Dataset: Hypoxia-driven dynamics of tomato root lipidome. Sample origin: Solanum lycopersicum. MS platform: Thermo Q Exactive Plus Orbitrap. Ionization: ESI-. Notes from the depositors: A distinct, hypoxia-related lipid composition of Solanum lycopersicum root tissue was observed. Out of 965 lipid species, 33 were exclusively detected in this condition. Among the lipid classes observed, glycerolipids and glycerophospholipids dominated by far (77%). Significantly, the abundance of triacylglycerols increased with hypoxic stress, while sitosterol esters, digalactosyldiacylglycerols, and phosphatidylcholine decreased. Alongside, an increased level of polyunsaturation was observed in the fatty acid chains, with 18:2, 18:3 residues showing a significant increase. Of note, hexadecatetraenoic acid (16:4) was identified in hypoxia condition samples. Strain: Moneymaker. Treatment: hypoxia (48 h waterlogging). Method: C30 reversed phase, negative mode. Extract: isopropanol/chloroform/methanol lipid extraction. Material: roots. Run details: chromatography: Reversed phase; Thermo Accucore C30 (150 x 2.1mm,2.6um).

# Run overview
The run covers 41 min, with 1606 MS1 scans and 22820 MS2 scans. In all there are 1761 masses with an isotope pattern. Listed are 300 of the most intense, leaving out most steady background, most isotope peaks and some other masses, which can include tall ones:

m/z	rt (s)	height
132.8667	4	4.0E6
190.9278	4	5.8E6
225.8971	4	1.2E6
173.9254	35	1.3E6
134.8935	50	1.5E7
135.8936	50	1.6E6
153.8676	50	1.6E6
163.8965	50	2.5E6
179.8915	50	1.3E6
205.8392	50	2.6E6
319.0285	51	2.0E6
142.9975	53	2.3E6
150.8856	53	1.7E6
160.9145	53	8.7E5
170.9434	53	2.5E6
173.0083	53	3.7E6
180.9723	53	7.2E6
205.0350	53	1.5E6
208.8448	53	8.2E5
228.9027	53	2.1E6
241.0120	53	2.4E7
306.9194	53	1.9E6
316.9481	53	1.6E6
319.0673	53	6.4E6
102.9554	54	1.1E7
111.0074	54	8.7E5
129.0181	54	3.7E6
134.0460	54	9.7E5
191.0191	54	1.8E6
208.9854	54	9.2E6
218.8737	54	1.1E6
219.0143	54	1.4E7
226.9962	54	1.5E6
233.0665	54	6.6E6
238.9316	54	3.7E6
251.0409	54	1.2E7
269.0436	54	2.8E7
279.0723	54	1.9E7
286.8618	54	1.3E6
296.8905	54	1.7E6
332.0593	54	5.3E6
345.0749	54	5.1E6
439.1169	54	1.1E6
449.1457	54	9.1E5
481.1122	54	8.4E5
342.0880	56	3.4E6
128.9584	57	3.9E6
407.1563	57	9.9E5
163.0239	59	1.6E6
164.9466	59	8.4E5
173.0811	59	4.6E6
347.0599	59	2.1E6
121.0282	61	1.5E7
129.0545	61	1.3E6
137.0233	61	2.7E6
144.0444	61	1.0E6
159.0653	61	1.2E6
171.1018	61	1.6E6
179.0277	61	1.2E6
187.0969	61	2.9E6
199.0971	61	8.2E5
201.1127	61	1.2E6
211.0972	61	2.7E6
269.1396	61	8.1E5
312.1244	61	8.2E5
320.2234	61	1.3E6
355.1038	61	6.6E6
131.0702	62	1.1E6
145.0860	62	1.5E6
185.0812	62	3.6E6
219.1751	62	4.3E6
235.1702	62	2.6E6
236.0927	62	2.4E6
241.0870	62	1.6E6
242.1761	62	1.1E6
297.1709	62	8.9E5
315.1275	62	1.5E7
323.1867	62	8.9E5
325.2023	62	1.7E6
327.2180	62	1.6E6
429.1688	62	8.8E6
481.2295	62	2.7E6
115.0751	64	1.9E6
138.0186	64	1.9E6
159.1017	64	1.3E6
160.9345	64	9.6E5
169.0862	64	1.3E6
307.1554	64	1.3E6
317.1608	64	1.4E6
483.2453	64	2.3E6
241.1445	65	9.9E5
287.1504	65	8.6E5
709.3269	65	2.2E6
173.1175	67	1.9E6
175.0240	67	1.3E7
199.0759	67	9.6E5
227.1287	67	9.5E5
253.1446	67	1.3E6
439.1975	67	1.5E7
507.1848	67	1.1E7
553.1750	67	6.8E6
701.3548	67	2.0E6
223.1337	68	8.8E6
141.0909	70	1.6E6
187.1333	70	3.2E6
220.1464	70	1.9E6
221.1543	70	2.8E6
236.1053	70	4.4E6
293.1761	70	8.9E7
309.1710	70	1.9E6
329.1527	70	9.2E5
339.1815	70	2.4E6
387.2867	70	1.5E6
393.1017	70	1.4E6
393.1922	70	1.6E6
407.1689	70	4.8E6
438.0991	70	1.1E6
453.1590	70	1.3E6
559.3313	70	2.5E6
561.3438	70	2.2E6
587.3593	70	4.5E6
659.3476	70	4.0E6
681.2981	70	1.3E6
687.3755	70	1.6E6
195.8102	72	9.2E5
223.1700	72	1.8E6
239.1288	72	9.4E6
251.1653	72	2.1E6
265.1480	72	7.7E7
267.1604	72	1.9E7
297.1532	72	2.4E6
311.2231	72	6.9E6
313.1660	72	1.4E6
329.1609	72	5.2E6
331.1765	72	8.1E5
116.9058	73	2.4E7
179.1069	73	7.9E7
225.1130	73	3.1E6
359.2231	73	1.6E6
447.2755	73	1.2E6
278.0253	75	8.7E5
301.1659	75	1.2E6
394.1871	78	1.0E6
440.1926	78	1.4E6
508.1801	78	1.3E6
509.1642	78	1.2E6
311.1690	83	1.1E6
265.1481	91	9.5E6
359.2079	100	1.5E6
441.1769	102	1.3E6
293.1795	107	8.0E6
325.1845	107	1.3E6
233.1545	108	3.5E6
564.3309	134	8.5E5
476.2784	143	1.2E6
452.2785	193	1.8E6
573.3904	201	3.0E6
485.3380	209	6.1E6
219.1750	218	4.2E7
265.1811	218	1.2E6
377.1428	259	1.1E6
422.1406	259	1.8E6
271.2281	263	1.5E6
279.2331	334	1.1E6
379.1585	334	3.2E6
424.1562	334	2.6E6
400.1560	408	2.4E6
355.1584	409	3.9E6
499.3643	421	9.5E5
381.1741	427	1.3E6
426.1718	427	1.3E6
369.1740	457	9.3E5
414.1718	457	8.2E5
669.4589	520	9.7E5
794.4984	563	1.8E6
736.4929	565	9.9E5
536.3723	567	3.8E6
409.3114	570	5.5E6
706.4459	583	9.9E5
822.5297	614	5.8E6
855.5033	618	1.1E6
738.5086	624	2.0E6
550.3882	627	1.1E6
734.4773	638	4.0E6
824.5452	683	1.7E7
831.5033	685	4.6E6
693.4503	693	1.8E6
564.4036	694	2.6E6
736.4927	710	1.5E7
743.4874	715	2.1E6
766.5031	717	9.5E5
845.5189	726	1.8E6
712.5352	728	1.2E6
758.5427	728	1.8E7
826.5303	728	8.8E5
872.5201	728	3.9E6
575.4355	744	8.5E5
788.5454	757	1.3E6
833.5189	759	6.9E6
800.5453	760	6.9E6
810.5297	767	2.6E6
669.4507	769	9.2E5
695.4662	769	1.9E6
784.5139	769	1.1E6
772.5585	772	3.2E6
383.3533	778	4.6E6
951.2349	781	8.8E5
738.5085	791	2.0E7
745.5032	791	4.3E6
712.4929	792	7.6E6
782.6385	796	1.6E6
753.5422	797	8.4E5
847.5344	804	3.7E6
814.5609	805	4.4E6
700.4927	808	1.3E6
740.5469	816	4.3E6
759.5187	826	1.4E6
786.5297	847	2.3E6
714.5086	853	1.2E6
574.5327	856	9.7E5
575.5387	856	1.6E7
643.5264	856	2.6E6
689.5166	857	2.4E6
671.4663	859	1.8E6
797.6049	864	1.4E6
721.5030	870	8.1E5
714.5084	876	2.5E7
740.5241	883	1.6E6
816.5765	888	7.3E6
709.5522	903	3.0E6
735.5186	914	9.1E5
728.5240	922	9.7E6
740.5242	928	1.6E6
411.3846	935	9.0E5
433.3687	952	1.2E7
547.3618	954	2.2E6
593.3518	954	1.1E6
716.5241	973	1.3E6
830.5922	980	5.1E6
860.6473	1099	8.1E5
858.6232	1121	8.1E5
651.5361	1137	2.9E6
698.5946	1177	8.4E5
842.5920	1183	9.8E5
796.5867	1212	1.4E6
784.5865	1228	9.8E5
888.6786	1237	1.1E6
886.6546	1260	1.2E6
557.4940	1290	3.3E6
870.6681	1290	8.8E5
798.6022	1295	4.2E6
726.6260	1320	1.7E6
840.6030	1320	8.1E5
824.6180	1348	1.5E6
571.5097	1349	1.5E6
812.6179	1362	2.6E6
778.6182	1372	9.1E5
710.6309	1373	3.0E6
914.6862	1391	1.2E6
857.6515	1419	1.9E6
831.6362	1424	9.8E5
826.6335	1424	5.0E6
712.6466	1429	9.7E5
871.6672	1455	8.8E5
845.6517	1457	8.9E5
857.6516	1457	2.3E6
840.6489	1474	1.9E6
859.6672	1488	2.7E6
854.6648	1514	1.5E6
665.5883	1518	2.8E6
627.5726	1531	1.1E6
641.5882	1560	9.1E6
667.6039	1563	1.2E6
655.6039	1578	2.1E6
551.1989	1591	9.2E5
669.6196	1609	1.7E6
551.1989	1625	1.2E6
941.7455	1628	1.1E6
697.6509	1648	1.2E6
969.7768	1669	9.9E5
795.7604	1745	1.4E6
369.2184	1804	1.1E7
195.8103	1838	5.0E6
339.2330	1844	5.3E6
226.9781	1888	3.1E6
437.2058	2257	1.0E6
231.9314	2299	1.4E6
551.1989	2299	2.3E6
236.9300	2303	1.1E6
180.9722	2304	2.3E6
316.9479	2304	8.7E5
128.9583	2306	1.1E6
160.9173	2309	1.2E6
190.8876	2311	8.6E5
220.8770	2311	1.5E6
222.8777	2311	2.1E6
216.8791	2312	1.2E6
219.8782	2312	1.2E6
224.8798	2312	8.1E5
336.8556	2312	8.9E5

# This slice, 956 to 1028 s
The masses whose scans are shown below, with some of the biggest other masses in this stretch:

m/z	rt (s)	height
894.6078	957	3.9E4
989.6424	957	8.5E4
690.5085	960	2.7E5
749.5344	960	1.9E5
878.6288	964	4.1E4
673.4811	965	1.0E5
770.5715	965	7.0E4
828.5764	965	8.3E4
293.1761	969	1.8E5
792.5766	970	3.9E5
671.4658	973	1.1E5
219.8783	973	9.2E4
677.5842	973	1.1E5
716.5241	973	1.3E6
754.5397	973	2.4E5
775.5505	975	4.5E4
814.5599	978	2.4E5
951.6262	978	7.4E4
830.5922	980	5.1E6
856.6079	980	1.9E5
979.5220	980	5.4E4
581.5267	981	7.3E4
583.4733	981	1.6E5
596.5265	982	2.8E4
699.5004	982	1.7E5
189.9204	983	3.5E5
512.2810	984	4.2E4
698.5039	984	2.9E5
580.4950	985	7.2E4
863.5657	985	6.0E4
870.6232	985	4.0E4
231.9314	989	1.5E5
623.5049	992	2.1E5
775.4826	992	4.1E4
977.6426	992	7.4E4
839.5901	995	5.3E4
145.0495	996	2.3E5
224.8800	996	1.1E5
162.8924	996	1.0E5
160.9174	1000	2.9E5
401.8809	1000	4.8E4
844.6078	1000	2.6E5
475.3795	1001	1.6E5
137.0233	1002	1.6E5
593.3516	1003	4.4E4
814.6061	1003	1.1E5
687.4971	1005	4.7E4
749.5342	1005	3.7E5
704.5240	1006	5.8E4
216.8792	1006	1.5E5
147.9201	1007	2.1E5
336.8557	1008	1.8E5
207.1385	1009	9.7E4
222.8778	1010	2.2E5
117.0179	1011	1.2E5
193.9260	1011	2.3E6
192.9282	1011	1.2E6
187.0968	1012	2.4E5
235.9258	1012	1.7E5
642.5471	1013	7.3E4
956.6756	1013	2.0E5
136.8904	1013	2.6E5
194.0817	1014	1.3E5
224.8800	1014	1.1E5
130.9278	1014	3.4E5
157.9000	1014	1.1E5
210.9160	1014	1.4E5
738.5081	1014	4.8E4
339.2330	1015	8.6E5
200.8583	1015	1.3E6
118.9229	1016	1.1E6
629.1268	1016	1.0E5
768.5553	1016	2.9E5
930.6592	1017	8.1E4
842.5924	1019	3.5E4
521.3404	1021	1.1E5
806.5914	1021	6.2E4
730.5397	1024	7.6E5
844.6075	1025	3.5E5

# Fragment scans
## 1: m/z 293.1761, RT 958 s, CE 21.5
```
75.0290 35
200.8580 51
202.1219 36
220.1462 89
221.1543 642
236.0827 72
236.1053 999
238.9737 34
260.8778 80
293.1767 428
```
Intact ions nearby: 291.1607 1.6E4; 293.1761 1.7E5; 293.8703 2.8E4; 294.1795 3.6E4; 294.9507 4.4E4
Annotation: Likely formula C17H26O4 ([M-H]-, ion C17H25O4-). (p = 0.98).
Possible structures for C17H26O4 [M-H]- (probability):
CC(C)(C)C1=CC(O)(CCC(=O)O)C=C(C(C)(C)C)C1=O: 37%
CCOC(=O)C1=CC(O)(C(C)(C)C)C(=O)C(C(C)(C)C)=C1: 4%
(3,5-ditert-butyl-4-hydroxyphenyl) 3-hydroxypropanoate, CC(C)(C)c1cc(OC(=O)CCO)cc(C(C)(C)C)c1O: 4%
not listed: 55%
Annotated peaks:
m/z 221.1543 C14H21O2-
m/z 236.1053 C13H16O4-•
m/z 293.1767 C17H25O4- precursor

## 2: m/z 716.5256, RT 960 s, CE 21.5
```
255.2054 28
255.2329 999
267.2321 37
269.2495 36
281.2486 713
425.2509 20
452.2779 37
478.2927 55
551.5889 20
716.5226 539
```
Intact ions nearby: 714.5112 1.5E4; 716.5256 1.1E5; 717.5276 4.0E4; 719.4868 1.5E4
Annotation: Likely formula C39H76NO8P ([M-H]-, ion C39H75NO8P-). (p = 0.95).
Annotated peaks:
m/z 255.2329 C16H31O2-
m/z 281.2486 C18H33O2-
m/z 478.2927 C23H45NO7P-
m/z 716.5226 C39H75NO8P- precursor

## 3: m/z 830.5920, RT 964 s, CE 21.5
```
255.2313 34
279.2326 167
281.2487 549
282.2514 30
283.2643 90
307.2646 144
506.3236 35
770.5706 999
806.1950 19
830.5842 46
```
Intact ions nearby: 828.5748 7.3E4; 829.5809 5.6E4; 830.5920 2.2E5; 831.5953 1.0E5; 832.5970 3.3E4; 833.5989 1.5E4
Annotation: Fragments are those of a phosphatidylcholine. Mass fits PC 18:1_18:1, C44H84NO8P, as [M+HCOO]-.
Annotated peaks:
m/z 279.2326 C18H31O2-
m/z 281.2487 C18H33O2-
m/z 283.2643 C18H35O2-
m/z 307.2646 C20H35O2-
m/z 770.5706 C43H81NO8P-
m/z 830.5842 C45H85NO10P- precursor

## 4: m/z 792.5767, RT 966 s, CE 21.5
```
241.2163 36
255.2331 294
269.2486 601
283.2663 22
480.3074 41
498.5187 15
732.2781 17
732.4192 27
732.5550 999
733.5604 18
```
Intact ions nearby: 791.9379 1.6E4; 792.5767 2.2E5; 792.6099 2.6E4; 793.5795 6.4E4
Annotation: [M+HCOO]- of PC 16:0_17:0, C41H82NO8P (rule-based lipid annotation).
Annotated peaks:
m/z 255.2331 C16H31O2-
m/z 269.2486 C17H33O2-
m/z 732.5550 C40H79NO8P-

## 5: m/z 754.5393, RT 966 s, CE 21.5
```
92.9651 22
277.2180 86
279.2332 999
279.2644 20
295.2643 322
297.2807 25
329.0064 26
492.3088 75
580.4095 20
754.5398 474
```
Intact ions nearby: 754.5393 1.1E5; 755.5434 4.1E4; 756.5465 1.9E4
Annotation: Lipid: PE 18:2_19:1 (C42H78NO8P, [M-H]-). Double-bond positions are not determined.
Annotated peaks:
m/z 277.2180 C18H29O2-
m/z 279.2332 C18H31O2-
m/z 295.2643 C19H35O2-
m/z 492.3088 C24H47NO7P-
m/z 754.5398 C42H77NO8P- precursor

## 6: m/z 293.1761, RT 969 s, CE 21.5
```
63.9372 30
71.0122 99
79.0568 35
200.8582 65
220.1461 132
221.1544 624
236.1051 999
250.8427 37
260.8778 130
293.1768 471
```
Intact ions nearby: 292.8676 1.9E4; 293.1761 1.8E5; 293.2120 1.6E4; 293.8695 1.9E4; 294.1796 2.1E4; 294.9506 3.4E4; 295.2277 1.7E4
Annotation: Likely formula C17H26O4 ([M-H]-, ion C17H25O4-). (p = 0.99).
Possible structures for C17H26O4 [M-H]- (probability):
CC(C)(C)C1=CC(O)(CCC(=O)O)C=C(C(C)(C)C)C1=O: 37%
CCOC(=O)C1=CC(O)(C(C)(C)C)C(=O)C(C(C)(C)C)=C1: 4%
(3,5-ditert-butyl-4-hydroxyphenyl) 3-hydroxypropanoate, CC(C)(C)c1cc(OC(=O)CCO)cc(C(C)(C)C)c1O: 4%
not listed: 55%
Annotated peaks:
m/z 220.1461 C14H20O2-•
m/z 221.1544 C14H21O2-
m/z 236.1051 C13H16O4-•
m/z 293.1768 C17H25O4- precursor

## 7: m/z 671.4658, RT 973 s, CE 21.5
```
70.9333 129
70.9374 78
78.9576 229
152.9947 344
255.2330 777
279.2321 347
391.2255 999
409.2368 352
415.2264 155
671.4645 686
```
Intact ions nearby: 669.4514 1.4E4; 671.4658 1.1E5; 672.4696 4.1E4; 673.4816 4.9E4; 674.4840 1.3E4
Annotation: Fragments are those of a phosphatidic acid. Mass fits PA 16:0_18:2, C37H69O8P, as [M-H]-.
Annotated peaks:
m/z 255.2330 C16H31O2-
m/z 279.2321 C18H31O2-
m/z 391.2255 C19H36O6P-
m/z 409.2368 C19H38O7P-
m/z 415.2264 C21H36O6P-
m/z 671.4645 C37H68O8P- precursor

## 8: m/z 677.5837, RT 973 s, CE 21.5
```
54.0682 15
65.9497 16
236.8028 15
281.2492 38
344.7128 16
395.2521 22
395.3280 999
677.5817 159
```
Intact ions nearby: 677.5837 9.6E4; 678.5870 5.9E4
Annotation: Likely formula C41H78N2O5 ([M-H]-, ion C41H77N2O5-). (p = 0.86).
Possible structures for C41H78N2O5 [M-H]- (probability):
CCCCCCCCC=CCCCCCCCC(=O)OC(CCCCCCCCC)CCCCCCCC(=O)NC(CCCN)C(=O)O: 41%
not listed: 59%
Annotated peaks:
m/z 395.3280 C23H43N2O3-
m/z 677.5817 C41H77N2O5- precursor

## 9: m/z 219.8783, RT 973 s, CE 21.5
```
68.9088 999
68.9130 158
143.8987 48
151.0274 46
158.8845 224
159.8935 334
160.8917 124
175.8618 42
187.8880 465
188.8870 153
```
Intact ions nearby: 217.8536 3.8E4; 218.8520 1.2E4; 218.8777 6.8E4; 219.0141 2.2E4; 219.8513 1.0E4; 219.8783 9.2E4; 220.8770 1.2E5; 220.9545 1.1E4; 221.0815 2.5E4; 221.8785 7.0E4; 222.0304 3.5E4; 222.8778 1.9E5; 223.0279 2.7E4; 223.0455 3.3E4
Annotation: Reads as inorganic or metal-containing ion. (p = 0.80)

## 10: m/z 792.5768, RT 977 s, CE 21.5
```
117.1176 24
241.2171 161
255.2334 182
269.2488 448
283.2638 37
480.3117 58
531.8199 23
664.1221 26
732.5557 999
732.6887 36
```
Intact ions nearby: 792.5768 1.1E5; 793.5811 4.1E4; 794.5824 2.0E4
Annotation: Lipid: PC 16:0_17:0 (C41H82NO8P, [M+HCOO]-).
Annotated peaks:
m/z 241.2171 C15H29O2-
m/z 255.2334 C16H31O2-
m/z 269.2488 C17H33O2-
m/z 732.5557 C40H79NO8P-

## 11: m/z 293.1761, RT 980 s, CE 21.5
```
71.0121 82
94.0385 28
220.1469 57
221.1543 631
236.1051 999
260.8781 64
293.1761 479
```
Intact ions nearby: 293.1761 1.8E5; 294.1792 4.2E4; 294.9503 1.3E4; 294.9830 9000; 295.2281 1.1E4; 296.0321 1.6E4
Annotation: Likely formula C17H26O4 ([M-H]-, ion C17H25O4-). (p = 0.99).
Possible structures for C17H26O4 [M-H]- (probability):
CC(C)(C)C1=CC(O)(CCC(=O)O)C=C(C(C)(C)C)C1=O: 37%
CCOC(=O)C1=CC(O)(C(C)(C)C)C(=O)C(C(C)(C)C)=C1: 4%
(3,5-ditert-butyl-4-hydroxyphenyl) 3-hydroxypropanoate, CC(C)(C)c1cc(OC(=O)CCO)cc(C(C)(C)C)c1O: 4%
not listed: 55%
Annotated peaks:
m/z 221.1543 C14H21O2-
m/z 236.1051 C13H16O4-•
m/z 293.1761 C17H25O4- precursor

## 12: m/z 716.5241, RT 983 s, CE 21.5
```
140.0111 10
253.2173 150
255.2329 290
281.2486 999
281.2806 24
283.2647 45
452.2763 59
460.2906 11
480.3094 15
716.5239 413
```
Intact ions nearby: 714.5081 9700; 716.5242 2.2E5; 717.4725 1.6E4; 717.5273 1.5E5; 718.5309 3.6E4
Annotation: Level 3: PE 16:0_18:1 | C39H76NO8P | [M-H]-.
Annotated peaks:
m/z 253.2173 C16H29O2-
m/z 255.2329 C16H31O2-
m/z 281.2486 C18H33O2-
m/z 283.2647 C18H35O2-
m/z 716.5239 C39H75NO8P- precursor

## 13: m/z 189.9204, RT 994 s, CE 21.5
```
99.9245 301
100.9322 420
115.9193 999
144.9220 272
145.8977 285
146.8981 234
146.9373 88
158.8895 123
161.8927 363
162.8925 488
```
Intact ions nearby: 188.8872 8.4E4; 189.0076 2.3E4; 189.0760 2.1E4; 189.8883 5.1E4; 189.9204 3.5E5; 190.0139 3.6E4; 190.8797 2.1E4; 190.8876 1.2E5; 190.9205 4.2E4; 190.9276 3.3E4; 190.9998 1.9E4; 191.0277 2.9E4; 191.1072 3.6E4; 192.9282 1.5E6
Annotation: Reads as inorganic or metal-containing ion. (p = 0.80)

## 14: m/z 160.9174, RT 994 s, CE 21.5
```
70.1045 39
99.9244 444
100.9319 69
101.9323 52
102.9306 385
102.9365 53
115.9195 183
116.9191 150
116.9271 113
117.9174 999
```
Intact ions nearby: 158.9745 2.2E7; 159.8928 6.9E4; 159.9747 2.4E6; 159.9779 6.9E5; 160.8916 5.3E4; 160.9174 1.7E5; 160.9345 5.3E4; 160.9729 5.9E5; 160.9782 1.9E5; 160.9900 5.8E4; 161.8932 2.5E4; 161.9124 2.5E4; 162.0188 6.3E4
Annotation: Reads as inorganic or metal-containing ion. (p = 0.80) The spectrum may be mixed.

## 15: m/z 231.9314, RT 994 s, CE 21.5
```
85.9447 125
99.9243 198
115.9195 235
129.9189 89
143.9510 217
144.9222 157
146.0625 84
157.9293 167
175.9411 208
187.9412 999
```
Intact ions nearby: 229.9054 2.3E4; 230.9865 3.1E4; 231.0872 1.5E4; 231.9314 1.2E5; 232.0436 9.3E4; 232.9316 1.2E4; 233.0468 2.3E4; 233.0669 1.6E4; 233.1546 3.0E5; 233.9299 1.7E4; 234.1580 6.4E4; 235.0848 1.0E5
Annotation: Reads as inorganic or metal-containing ion. (p = 0.80)

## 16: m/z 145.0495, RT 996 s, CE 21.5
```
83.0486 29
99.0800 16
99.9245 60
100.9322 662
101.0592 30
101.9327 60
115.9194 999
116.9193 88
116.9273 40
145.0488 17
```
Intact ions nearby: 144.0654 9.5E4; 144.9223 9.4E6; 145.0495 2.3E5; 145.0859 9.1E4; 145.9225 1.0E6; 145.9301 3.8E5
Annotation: Reads as inorganic or metal-containing ion. (p = 0.80) The spectrum may be mixed.

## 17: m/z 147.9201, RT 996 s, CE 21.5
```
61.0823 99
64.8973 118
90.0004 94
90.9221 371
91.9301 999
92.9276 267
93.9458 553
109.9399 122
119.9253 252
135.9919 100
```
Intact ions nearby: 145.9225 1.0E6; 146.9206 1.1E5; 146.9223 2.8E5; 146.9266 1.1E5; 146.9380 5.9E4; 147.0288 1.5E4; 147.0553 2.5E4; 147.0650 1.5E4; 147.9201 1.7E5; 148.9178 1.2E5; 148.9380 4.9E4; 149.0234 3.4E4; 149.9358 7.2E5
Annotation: Reads as inorganic or metal-containing ion. (p = 0.80)

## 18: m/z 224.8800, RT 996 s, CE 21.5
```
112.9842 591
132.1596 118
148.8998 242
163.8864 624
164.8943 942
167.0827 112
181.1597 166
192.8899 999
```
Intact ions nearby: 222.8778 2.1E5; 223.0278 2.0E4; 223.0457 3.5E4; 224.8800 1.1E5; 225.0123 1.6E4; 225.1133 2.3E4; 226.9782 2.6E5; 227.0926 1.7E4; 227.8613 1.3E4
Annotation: Reads as inorganic or metal-containing ion. (p = 0.80)

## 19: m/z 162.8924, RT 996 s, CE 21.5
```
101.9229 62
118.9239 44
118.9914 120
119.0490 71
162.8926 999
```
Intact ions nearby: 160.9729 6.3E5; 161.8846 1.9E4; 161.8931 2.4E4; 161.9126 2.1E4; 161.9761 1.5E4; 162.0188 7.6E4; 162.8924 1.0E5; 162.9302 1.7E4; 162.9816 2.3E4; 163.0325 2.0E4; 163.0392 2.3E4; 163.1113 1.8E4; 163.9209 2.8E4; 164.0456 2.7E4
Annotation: Reads as inorganic or metal-containing ion. This scan alone may not settle the call. (p = 0.78) The spectrum may be mixed.

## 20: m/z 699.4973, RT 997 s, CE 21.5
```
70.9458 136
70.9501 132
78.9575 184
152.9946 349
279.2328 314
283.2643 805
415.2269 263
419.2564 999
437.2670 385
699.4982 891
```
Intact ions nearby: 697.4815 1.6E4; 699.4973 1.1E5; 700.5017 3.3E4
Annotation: [M-H]- of PA 18:0_18:2, C39H73O8P (rule-based lipid annotation).
Annotated peaks:
m/z 279.2328 C18H31O2-
m/z 283.2643 C18H35O2-
m/z 419.2564 C21H40O6P-
m/z 437.2670 C21H42O7P-
m/z 699.4982 C39H72O8P- precursor

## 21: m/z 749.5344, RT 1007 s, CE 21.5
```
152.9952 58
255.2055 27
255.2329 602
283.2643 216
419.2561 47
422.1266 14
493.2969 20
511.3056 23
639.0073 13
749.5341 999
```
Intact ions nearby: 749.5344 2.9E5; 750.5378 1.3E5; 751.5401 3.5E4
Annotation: PG 16:0_18:0, C40H79O10P, [M-H]-; phosphatidylglycerol (or its isomer BMP) by its class-specific fragments.
Annotated peaks:
m/z 152.9952 C3H6O5P-
m/z 255.2329 C16H31O2-
m/z 283.2643 C18H35O2-
m/z 419.2561 C21H40O6P-
m/z 749.5341 C40H78O10P- precursor

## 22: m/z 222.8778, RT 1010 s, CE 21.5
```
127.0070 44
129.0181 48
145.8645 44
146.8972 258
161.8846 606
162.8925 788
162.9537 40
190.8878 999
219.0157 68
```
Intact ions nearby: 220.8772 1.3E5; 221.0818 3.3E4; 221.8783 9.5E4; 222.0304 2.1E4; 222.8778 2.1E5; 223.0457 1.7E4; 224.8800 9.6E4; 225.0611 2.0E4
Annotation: Reads as inorganic or metal-containing ion. (p = 0.80)

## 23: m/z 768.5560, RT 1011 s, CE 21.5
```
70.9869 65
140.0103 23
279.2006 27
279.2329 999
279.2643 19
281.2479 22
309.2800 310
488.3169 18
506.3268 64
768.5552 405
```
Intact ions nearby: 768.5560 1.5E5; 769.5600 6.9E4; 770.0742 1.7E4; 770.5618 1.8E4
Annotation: Likely formula C43H80NO8P ([M-H]-, ion C43H79NO8P-). (p = 0.99).
Annotated peaks:
m/z 279.2329 C18H31O2-
m/z 309.2800 C20H37O2-
m/z 768.5552 C43H79NO8P- precursor

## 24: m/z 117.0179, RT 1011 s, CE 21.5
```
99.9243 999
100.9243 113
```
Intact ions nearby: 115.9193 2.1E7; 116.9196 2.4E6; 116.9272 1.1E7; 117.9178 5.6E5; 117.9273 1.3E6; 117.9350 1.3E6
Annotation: Reads as inorganic or metal-containing ion. This scan alone may not settle the call. (p = 0.78) The spectrum may be mixed.

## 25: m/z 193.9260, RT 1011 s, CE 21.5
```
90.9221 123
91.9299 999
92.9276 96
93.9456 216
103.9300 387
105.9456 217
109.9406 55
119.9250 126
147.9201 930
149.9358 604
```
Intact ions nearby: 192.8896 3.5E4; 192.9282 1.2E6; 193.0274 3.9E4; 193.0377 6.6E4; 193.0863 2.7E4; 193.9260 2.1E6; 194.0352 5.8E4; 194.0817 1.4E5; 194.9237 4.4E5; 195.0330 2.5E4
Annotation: Reads as inorganic or metal-containing ion. (p = 0.80)

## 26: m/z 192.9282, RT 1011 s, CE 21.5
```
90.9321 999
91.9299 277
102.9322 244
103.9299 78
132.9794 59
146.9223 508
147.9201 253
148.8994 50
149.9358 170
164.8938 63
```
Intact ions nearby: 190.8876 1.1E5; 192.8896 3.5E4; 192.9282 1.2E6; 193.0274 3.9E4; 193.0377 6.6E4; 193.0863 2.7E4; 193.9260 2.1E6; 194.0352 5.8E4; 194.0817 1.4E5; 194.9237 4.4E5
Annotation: Reads as inorganic or metal-containing ion. (p = 0.80)

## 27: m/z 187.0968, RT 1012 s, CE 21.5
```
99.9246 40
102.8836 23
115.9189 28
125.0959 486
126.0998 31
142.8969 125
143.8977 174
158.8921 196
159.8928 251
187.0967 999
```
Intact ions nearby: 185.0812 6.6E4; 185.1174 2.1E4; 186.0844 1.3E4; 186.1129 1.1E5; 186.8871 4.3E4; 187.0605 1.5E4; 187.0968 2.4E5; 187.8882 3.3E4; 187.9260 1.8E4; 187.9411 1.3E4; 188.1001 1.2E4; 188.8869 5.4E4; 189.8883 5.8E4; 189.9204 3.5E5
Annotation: Reads as inorganic or metal-containing ion. This scan alone may not settle the call. (p = 0.78)

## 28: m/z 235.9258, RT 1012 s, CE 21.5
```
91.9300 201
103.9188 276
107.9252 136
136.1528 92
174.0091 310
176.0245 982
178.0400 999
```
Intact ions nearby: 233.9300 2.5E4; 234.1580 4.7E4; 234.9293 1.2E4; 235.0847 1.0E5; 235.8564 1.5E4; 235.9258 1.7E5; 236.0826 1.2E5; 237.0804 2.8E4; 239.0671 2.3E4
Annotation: Reads as inorganic or metal-containing ion. This scan alone may not settle the call. (p = 0.78)

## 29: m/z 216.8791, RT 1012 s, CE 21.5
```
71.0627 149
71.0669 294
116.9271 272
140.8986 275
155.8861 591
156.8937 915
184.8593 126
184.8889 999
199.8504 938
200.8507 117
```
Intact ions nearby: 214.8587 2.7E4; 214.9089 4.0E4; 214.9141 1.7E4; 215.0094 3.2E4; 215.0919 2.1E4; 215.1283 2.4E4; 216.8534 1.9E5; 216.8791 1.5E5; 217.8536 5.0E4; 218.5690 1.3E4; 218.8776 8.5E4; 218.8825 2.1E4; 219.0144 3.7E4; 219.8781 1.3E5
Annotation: Reads as inorganic or metal-containing ion. (p = 0.80) The spectrum may be mixed.

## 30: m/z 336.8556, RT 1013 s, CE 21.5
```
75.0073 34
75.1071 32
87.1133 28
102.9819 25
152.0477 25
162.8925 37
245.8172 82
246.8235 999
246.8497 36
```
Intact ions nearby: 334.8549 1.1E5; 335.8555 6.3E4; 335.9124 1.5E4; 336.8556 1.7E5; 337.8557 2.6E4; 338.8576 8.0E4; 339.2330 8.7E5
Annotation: Reads as inorganic or metal-containing ion. (p = 0.80)

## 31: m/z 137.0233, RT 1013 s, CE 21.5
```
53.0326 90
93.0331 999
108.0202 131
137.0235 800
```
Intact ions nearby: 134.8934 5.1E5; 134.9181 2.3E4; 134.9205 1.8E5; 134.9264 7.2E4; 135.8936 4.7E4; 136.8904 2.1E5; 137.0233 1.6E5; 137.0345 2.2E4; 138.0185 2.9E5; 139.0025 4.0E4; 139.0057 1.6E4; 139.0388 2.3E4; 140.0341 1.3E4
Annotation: Reads as inorganic or metal-containing ion. This scan alone may not settle the call. (p = 0.78) The spectrum may be mixed.

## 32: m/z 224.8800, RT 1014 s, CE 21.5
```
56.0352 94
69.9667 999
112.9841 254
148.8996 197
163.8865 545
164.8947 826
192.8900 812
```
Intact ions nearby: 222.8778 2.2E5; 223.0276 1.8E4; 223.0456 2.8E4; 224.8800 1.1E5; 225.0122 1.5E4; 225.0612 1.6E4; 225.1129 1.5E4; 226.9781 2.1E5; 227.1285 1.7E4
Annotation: Reads as inorganic or metal-containing ion. (p = 0.80)

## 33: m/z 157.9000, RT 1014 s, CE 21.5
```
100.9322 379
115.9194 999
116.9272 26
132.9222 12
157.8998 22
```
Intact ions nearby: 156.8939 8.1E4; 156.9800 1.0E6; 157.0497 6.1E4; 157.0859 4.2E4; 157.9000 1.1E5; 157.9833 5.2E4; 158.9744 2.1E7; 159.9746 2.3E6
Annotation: Reads as inorganic or metal-containing ion. (p = 0.80)

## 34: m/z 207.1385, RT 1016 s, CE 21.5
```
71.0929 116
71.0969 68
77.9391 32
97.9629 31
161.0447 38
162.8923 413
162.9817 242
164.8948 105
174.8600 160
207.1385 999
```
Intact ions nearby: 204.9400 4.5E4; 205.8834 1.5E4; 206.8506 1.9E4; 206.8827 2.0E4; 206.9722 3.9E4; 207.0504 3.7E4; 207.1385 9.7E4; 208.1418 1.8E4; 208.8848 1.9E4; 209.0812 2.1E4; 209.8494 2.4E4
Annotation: Ion formula probably C13H19O2-. May be an in-source fragment. The spectrum may be mixed.

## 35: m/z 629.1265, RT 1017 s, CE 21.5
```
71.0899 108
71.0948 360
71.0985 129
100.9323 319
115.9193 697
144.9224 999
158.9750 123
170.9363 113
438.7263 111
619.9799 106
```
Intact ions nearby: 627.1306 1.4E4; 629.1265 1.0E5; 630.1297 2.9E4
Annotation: Reads as inorganic or metal-containing ion. This scan alone may not settle the call. (p = 0.78)

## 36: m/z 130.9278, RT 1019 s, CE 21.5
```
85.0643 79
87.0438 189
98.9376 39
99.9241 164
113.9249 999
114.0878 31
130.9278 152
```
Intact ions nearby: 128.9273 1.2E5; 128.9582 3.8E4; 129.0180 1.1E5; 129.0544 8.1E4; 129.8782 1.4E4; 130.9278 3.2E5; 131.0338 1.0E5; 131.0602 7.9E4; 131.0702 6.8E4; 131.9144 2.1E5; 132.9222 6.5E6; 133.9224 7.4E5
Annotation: Reads as inorganic or metal-containing ion. (p = 0.80)

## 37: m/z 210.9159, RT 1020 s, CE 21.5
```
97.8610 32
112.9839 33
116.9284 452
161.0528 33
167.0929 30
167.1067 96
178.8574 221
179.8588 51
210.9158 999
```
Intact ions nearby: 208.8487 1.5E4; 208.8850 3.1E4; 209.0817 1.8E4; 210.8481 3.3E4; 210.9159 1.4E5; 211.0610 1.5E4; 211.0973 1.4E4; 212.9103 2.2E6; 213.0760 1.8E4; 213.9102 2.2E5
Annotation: Reads as inorganic or metal-containing ion. (p = 0.80)

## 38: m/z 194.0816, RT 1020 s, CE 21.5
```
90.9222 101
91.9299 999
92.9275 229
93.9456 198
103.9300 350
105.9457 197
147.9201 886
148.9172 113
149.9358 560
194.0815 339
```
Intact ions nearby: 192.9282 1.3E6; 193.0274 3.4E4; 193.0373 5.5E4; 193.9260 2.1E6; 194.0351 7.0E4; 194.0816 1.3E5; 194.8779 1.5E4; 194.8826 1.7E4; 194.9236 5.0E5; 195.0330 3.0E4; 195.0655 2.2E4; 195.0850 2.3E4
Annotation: Reads as inorganic or metal-containing ion. (p = 0.80) The spectrum may be mixed.

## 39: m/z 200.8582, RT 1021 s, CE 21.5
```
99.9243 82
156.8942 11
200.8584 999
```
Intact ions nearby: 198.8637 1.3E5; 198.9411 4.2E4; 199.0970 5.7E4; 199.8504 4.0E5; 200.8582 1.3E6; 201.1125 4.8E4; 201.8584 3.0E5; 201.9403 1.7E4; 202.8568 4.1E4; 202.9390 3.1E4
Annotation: Reads as inorganic or metal-containing ion. This scan alone may not settle the call. (p = 0.78)

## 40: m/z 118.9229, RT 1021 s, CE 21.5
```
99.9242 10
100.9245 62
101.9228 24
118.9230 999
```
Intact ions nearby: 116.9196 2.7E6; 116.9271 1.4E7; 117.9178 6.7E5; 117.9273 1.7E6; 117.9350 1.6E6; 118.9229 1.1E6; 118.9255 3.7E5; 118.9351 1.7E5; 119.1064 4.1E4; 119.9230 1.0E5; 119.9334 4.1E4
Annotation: Reads as inorganic or metal-containing ion. (p = 0.80)

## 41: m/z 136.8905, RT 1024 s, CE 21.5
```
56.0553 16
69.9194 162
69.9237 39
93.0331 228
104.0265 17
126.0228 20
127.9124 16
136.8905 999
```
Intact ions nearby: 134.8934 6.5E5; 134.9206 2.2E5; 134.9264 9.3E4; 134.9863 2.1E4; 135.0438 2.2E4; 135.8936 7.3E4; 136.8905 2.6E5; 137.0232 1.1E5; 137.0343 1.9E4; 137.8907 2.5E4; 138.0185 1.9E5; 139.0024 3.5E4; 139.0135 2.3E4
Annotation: Reads as inorganic or metal-containing ion. This scan alone may not settle the call. (p = 0.78)

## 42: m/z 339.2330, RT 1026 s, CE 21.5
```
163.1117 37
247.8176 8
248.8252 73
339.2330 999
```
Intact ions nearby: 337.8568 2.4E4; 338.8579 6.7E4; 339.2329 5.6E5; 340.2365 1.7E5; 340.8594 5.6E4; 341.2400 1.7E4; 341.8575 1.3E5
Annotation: Composition C23H31O2-; not identified further.

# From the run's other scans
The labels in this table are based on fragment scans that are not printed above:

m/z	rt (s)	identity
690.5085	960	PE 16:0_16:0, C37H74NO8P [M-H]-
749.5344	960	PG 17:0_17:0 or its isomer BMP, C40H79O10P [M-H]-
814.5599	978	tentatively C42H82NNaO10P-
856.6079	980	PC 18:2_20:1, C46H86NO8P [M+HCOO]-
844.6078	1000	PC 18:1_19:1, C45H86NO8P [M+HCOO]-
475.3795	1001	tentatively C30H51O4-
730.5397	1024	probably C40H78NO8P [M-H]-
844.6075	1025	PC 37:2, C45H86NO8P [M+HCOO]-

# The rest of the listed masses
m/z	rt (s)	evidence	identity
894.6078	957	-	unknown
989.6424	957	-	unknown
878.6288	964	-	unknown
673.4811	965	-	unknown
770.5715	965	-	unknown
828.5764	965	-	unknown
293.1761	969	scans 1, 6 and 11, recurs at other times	probably C17H26O4 [M-H]- (perhaps background, or a peak's tail)
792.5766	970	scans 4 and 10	PC 16:0_17:0, C41H82NO8P [M+HCOO]-
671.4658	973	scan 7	PA 16:0_18:2, C37H69O8P [M-H]-
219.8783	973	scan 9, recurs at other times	probably an inorganic or metal-containing ion (perhaps background, or a peak's tail)
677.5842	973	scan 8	probably C41H78N2O5 [M-H]-
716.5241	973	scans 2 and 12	PE 16:0_18:1, C39H76NO8P [M-H]-
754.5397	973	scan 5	PE 18:2_19:1, C42H78NO8P [M-H]-
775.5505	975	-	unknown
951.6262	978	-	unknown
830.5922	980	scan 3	PC 18:1_18:1, C44H84NO8P [M+HCOO]-
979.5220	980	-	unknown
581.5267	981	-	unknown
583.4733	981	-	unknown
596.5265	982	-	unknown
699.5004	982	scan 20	PA 18:0_18:2, C39H73O8P [M-H]-
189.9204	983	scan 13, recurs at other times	probably an inorganic or metal-containing ion (perhaps background, or a peak's tail)
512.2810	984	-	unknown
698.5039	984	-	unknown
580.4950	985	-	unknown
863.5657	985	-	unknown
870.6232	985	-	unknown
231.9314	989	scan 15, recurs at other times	probably an inorganic or metal-containing ion (perhaps background, or a peak's tail)
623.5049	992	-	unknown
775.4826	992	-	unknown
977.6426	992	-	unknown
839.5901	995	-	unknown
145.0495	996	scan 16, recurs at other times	probably an inorganic or metal-containing ion (perhaps background, or a peak's tail)
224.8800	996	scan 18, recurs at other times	probably an inorganic or metal-containing ion (perhaps background, or a peak's tail)
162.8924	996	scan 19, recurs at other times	probably an inorganic or metal-containing ion (perhaps background, or a peak's tail)
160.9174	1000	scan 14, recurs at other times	probably an inorganic or metal-containing ion (perhaps background, or a peak's tail)
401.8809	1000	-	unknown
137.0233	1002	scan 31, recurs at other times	probably an inorganic or metal-containing ion (perhaps background, or a peak's tail)
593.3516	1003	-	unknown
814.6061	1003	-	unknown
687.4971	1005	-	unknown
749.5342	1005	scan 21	PG 16:0_18:0 or its isomer BMP, C40H79O10P [M-H]-
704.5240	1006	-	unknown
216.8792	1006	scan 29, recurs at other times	probably an inorganic or metal-containing ion (perhaps background, or a peak's tail)
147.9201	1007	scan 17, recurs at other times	probably an inorganic or metal-containing ion (perhaps background, or a peak's tail)
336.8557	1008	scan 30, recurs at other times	probably an inorganic or metal-containing ion (perhaps background, or a peak's tail)
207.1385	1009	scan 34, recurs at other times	tentatively C13H19O2- (the spectrum may be mixed) (perhaps background, or a peak's tail)
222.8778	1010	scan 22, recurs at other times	probably an inorganic or metal-containing ion (perhaps background, or a peak's tail)
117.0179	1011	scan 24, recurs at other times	probably an inorganic or metal-containing ion (perhaps background, or a peak's tail)
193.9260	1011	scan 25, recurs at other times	probably an inorganic or metal-containing ion (perhaps background, or a peak's tail)
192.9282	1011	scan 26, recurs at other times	probably an inorganic or metal-containing ion (perhaps background, or a peak's tail)
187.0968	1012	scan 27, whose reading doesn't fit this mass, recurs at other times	unknown (perhaps background, or a peak's tail)
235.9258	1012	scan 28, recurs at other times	probably an inorganic or metal-containing ion (perhaps background, or a peak's tail)
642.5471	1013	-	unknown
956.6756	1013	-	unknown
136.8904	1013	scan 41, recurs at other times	probably an inorganic or metal-containing ion (perhaps background, or a peak's tail)
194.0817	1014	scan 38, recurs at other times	probably an inorganic or metal-containing ion (perhaps background, or a peak's tail)
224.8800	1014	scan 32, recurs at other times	probably an inorganic or metal-containing ion (perhaps background, or a peak's tail)
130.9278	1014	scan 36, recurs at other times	probably an inorganic or metal-containing ion (perhaps background, or a peak's tail)
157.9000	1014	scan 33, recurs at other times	probably an inorganic or metal-containing ion (perhaps background, or a peak's tail)
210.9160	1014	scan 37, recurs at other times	probably an inorganic or metal-containing ion (perhaps background, or a peak's tail)
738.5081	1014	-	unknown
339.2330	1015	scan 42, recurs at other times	probably C23H31O2- (perhaps background, or a peak's tail)
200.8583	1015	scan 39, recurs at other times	probably an inorganic or metal-containing ion (perhaps background, or a peak's tail)
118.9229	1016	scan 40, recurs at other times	probably an inorganic or metal-containing ion (perhaps background, or a peak's tail)
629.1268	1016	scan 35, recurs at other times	probably an inorganic or metal-containing ion (perhaps background, or a peak's tail)
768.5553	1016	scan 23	probably C43H80NO8P [M-H]-
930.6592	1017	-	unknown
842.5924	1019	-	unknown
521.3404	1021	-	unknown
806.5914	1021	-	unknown